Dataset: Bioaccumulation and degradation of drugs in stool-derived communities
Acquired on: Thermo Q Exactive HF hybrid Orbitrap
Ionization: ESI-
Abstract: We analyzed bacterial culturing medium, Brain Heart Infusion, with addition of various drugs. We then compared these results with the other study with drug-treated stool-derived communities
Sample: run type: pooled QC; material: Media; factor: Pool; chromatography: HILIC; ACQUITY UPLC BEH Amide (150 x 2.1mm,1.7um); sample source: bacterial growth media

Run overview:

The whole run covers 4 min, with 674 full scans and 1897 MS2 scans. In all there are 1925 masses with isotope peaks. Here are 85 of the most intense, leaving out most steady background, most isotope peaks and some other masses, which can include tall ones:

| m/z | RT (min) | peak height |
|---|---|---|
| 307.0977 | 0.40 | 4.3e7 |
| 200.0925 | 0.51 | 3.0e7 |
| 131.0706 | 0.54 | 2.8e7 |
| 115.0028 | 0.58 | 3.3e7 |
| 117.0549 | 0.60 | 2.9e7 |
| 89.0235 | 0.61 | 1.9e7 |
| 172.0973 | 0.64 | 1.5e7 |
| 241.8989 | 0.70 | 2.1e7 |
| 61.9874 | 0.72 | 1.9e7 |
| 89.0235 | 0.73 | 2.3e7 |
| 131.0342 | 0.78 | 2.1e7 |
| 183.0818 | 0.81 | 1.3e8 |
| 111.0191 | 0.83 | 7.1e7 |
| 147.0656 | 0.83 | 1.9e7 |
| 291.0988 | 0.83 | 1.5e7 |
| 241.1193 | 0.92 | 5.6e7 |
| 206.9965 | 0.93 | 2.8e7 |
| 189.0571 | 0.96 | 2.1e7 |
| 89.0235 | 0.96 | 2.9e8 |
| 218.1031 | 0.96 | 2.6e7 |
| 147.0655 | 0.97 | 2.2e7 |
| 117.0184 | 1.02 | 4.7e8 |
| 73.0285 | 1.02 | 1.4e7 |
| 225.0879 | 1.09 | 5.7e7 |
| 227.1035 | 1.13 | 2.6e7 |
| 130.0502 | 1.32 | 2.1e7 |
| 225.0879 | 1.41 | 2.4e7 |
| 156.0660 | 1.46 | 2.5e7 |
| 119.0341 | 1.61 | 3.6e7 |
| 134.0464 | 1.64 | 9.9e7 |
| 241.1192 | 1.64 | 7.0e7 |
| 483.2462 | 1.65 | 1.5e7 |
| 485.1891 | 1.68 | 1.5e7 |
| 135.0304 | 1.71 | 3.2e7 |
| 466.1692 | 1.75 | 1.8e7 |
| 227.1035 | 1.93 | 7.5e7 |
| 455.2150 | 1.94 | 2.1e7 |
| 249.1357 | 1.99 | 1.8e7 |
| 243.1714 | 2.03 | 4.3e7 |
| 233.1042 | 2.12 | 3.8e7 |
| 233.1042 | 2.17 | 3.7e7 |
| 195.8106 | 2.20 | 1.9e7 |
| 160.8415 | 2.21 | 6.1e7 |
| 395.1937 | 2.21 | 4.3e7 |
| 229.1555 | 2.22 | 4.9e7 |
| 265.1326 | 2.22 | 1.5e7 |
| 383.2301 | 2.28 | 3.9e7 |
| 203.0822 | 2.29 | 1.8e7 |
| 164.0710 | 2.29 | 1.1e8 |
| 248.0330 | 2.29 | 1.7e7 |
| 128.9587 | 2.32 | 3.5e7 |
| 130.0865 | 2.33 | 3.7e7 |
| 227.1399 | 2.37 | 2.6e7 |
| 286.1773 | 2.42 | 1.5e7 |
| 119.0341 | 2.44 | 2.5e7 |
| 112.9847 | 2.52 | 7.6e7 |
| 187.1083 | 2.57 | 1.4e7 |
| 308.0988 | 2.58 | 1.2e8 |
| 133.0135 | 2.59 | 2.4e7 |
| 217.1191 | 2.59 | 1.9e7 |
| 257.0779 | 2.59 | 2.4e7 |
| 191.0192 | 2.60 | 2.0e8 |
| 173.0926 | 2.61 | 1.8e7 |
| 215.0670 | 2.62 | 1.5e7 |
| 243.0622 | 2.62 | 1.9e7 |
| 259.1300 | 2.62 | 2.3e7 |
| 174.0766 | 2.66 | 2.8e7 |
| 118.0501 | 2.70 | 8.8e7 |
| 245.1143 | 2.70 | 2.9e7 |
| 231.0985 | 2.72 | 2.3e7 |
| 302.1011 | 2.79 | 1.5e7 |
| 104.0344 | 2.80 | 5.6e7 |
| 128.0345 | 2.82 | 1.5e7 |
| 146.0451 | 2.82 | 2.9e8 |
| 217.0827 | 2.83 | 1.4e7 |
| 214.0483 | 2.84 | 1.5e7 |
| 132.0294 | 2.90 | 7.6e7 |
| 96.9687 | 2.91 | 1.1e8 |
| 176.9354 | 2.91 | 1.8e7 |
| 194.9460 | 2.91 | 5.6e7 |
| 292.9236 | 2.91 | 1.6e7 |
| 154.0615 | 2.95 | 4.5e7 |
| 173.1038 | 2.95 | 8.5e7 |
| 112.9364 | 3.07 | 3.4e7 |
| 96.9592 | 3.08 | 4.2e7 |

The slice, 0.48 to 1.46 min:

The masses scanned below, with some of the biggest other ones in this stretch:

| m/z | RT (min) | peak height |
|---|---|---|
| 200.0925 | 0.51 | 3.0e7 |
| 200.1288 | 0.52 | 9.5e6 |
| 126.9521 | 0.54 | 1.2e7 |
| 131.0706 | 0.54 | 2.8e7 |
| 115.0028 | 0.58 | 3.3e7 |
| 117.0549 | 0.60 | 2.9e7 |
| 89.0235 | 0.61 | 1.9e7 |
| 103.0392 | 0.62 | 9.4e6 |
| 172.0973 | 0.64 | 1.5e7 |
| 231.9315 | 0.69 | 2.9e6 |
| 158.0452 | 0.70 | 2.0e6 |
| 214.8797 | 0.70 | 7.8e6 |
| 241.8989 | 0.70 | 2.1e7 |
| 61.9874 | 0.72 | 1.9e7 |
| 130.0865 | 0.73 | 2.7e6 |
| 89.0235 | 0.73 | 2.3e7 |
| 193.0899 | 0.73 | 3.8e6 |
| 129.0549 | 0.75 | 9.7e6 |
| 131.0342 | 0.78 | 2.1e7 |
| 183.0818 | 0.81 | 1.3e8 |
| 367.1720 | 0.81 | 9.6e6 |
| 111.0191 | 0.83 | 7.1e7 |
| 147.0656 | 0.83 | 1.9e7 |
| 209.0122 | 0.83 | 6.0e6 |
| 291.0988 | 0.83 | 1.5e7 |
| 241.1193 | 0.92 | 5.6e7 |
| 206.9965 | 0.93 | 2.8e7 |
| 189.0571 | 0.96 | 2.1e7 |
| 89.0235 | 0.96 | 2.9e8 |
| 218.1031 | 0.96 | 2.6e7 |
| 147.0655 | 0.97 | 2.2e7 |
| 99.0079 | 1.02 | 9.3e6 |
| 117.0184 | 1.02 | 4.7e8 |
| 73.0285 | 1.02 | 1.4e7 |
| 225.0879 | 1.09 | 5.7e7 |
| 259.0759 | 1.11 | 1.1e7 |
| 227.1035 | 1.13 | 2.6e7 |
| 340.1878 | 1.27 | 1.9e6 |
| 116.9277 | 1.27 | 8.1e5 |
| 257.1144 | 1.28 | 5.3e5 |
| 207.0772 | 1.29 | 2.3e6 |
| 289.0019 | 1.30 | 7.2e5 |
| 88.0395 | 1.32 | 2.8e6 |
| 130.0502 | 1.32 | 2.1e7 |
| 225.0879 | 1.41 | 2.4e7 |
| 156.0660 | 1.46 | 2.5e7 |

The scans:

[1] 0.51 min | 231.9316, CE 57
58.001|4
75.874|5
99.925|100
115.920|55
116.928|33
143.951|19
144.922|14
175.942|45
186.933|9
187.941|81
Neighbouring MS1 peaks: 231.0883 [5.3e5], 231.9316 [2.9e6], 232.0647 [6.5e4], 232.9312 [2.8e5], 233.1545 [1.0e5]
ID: Reads as inorganic or metal-containing ion.

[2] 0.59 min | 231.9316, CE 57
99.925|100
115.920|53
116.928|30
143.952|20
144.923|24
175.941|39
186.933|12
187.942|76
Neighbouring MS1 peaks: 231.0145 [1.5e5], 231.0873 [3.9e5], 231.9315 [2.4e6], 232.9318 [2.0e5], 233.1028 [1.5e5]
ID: Reads as inorganic or metal-containing ion.

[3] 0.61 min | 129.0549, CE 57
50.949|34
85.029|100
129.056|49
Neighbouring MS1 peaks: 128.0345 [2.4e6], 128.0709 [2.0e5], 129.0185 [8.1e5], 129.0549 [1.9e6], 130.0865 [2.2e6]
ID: Ion C6H9O3-, likely [M-H]- of C6H10O3; structure open. This scan alone may not settle the call.
Candidates for C6H10O3 [M-H]-, with the chance of each:
2-Oxohexanoic acid, CCCCC(=O)C(=O)O: 26%
4-methyl-2-oxopentanoic acid, CC(C)CC(=O)C(=O)O: 4%
other: 70%
Peak assignments:
85.029 = C4H5O2- loss of C2H4O
129.056 = C6H9O3- (precursor)

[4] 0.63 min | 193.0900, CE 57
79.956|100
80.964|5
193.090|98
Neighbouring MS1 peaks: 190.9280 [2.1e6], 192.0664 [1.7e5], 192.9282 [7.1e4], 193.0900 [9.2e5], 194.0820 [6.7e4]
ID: [M-H]- of C8H18O3S; best candidate, uncertain: octane-1-sulfonic acid, CCCCCCCCS(=O)(=O)O. Likely class: Organic sulfonic acids and derivatives.
Candidates for C8H18O3S [M-H]-, with the chance of each:
octane-1-sulfonic acid, CCCCCCCCS(=O)(=O)O: 66%
other: 34%
Peak assignments:
80.964 = HO3S- loss of C8H16
193.090 = C8H17O3S- (precursor)

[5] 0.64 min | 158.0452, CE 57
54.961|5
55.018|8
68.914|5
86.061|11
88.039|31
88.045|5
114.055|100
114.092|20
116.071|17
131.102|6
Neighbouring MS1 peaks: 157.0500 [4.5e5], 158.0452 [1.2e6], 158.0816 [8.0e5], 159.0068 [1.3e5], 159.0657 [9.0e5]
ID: Ion C6H8NO4-, likely [M-H]- of C6H9NO4; structure open.
Candidates for C6H9NO4 [M-H]-, with the chance of each:
2-(2-oxopropanoylamino)propanoic acid, CC(=O)C(=O)NC(C)C(=O)O: 30%
other: 70%
Peak assignments:
55.018 = C3H3O- loss of C3H5NO3
86.061 = C4H8NO- loss of C2O3
88.039 = C3H6NO2- loss of C3H2O2
114.055 = C5H8NO2- loss of CO2

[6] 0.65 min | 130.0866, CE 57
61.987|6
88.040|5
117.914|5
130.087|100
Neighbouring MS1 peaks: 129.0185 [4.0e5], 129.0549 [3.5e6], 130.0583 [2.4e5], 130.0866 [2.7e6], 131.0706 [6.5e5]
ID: Ion formula probably C6H12NO2-.

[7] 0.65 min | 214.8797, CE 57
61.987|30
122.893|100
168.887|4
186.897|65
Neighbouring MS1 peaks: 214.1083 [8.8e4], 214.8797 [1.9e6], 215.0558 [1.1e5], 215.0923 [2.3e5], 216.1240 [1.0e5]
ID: Reads as inorganic or metal-containing ion.

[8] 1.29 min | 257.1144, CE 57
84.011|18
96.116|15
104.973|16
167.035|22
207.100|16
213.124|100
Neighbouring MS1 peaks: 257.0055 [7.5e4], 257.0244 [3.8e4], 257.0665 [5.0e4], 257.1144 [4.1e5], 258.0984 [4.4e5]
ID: Mass differences fit CO2 to 213.124. Ranked ion formulas (unconfirmed): C9H22O6P-, score 0.20; C11H17N2O5-, score 0.10. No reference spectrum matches.

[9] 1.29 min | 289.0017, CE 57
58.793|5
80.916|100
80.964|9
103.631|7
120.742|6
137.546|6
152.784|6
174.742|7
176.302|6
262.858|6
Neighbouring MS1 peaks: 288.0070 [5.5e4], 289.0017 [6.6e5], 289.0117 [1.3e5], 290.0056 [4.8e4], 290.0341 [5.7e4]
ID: Ion formula probably C10H12BrN2O3-. What was isolated is the M+2 isotope of that ion.

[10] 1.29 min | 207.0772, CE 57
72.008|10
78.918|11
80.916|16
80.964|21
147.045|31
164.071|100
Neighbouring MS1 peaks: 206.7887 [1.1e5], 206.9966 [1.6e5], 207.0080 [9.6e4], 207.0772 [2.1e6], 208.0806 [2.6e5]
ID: Likely N-carbamoylphenylalanine, NC(=O)NC(Cc1ccccc1)C(=O)O (C10H12N2O3, [M-H]-).
Candidates for C10H12N2O3 [M-H]-, with the chance of each:
N-carbamoylphenylalanine, NC(=O)NC(Cc1ccccc1)C(=O)O: 77%
other: 23%
Peak assignments:
72.008 = C2H2NO2- loss of C8H9NO
147.045 = C9H7O2- from *C(Cc1ccccc1)C(=O)O
164.071 = C9H10NO2- loss of HNCO

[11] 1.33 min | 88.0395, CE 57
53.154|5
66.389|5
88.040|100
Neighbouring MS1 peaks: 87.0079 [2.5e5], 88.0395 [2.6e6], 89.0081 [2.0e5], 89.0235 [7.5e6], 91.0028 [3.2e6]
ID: Ion formula probably C3H6NO2-. Possibly formed in the source.

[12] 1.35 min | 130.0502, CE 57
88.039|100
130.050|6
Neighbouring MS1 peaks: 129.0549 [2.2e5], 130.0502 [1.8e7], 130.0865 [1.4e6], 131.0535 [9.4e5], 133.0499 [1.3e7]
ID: Ion C5H8NO3-, likely [M-H]- of C5H9NO3; structure open.
Candidates for C5H9NO3 [M-H]-, with the chance of each:
N-acetylalanine, CC(=O)NC(C)C(=O)O: 41%
2-(1-hydroxyethenylamino)propanoic acid, C=C(O)NC(C)C(=O)O: 21%
N-Acetyl-beta-alanine, CC(=O)NCCC(=O)O: 8%
other: 30%
Peak assignments:
88.039 = C3H6NO2- loss of C2H2O
130.050 = C5H8NO3- (precursor)

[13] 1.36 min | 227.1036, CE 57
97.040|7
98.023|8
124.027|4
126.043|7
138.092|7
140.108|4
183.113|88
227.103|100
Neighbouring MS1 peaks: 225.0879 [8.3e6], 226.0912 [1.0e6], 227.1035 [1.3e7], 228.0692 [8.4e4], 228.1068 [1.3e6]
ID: Composition C10H15N2O4-; not identified further. Likely class: Carboxylic acids and derivatives. Possibly formed in the source.
Peak assignments:
97.040 = C4H5N2O- loss of C6H10O3
98.023 = C4H4NO2- loss of C6H11NO2
138.092 = C8H12NO- loss of C2H3NO3
140.108 = C8H14NO- loss of C2HNO3
183.113 = C9H15N2O2- loss of CO2
227.103 = C10H15N2O4- (precursor)

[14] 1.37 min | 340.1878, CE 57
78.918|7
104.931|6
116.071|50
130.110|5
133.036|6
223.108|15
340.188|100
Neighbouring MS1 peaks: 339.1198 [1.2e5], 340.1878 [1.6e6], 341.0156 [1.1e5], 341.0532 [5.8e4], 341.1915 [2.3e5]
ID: Composition C16H26N3O5-; not identified further.
Peak assignments:
116.071 = C5H10NO2-
223.108 = C11H15N2O3- loss of C5H11NO2
340.188 = C16H26N3O5- (precursor)

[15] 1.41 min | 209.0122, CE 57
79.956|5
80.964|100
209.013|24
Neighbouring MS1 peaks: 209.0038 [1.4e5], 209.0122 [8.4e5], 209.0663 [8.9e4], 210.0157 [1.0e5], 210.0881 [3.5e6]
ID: Ion C6H9O6S-, likely [M-H]- of C6H10O6S; structure open.
Peak assignments:
80.964 = HO3S- loss of C6H8O3
209.013 = C6H9O6S- (precursor)

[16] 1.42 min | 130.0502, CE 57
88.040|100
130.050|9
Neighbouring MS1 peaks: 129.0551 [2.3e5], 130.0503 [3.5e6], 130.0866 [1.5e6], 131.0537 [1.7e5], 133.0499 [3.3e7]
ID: Composition C5H8NO3-; not identified further. This scan alone may not settle the call.
Candidates for C5H9NO3 [M-H]-, with the chance of each:
N-acetylalanine, CC(=O)NC(C)C(=O)O: 27%
N-Acetyl-beta-alanine, CC(=O)NCCC(=O)O: 5%
other: 68%
Peak assignments:
88.040 = C3H6NO2- loss of C2H2O
130.050 = C5H8NO3- (precursor)

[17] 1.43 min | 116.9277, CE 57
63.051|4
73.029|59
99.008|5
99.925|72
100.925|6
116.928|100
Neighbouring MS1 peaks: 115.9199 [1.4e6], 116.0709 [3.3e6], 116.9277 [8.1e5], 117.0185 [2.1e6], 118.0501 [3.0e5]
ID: No confident formula. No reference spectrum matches. The spectrum may be mixed.

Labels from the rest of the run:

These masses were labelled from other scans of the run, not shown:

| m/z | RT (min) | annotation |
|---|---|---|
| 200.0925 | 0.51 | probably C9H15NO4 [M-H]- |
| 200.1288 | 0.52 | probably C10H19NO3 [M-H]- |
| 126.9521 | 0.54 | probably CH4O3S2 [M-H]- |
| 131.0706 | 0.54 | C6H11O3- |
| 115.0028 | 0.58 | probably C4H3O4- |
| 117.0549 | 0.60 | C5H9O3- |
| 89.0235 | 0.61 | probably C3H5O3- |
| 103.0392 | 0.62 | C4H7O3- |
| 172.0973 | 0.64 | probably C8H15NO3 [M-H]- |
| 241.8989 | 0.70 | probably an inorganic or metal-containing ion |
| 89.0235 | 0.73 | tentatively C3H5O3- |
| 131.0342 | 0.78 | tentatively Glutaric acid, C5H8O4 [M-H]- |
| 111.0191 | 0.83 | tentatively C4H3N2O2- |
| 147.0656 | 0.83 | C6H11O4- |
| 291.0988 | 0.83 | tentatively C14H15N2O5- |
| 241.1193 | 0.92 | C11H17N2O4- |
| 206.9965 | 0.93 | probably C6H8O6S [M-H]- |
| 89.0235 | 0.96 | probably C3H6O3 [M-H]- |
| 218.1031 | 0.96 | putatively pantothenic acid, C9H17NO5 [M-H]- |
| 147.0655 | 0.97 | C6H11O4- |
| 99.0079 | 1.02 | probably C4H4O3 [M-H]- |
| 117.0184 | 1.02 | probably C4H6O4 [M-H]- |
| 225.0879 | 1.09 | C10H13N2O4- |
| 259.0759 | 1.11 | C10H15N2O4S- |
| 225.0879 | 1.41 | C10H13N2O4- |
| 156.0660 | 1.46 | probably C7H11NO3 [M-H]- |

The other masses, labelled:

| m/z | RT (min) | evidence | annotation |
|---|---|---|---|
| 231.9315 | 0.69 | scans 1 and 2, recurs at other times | probably an inorganic or metal-containing ion (perhaps background, or a peak's tail) |
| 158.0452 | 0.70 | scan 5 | probably C6H9NO4 [M-H]- |
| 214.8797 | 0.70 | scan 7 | probably an inorganic or metal-containing ion |
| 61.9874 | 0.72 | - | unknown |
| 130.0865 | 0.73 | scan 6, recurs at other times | tentatively C6H12NO2- (perhaps background, or a peak's tail) |
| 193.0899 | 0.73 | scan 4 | tentatively octane-1-sulfonic acid, C8H18O3S [M-H]-, usually a lab contaminant |
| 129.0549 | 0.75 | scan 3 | probably C6H10O3 [M-H]- |
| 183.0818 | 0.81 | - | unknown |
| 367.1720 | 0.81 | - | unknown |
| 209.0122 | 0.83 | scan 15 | probably C6H10O6S [M-H]- |
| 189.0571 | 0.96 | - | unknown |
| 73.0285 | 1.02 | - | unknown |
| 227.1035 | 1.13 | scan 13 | C10H15N2O4- |
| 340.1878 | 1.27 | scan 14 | C16H26N3O5- |
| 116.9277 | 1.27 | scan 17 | unknown |
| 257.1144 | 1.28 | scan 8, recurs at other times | unknown (perhaps background, or a peak's tail) |
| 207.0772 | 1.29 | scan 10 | likely N-carbamoylphenylalanine, C10H12N2O3 [M-H]- |
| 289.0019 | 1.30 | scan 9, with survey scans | probably an isotope peak of 287.0039 |
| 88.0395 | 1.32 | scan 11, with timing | C3H6NO2-, probably an in-source fragment of the molecule that gives 130.0502 (C5H9NO3) |
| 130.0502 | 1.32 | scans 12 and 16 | probably C5H9NO3 [M-H]- |

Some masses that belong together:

- At 1.32 min, 2 masses probably come from one molecule, C5H9NO3: 130.0502 [M-H]- and 88.0395 fragment.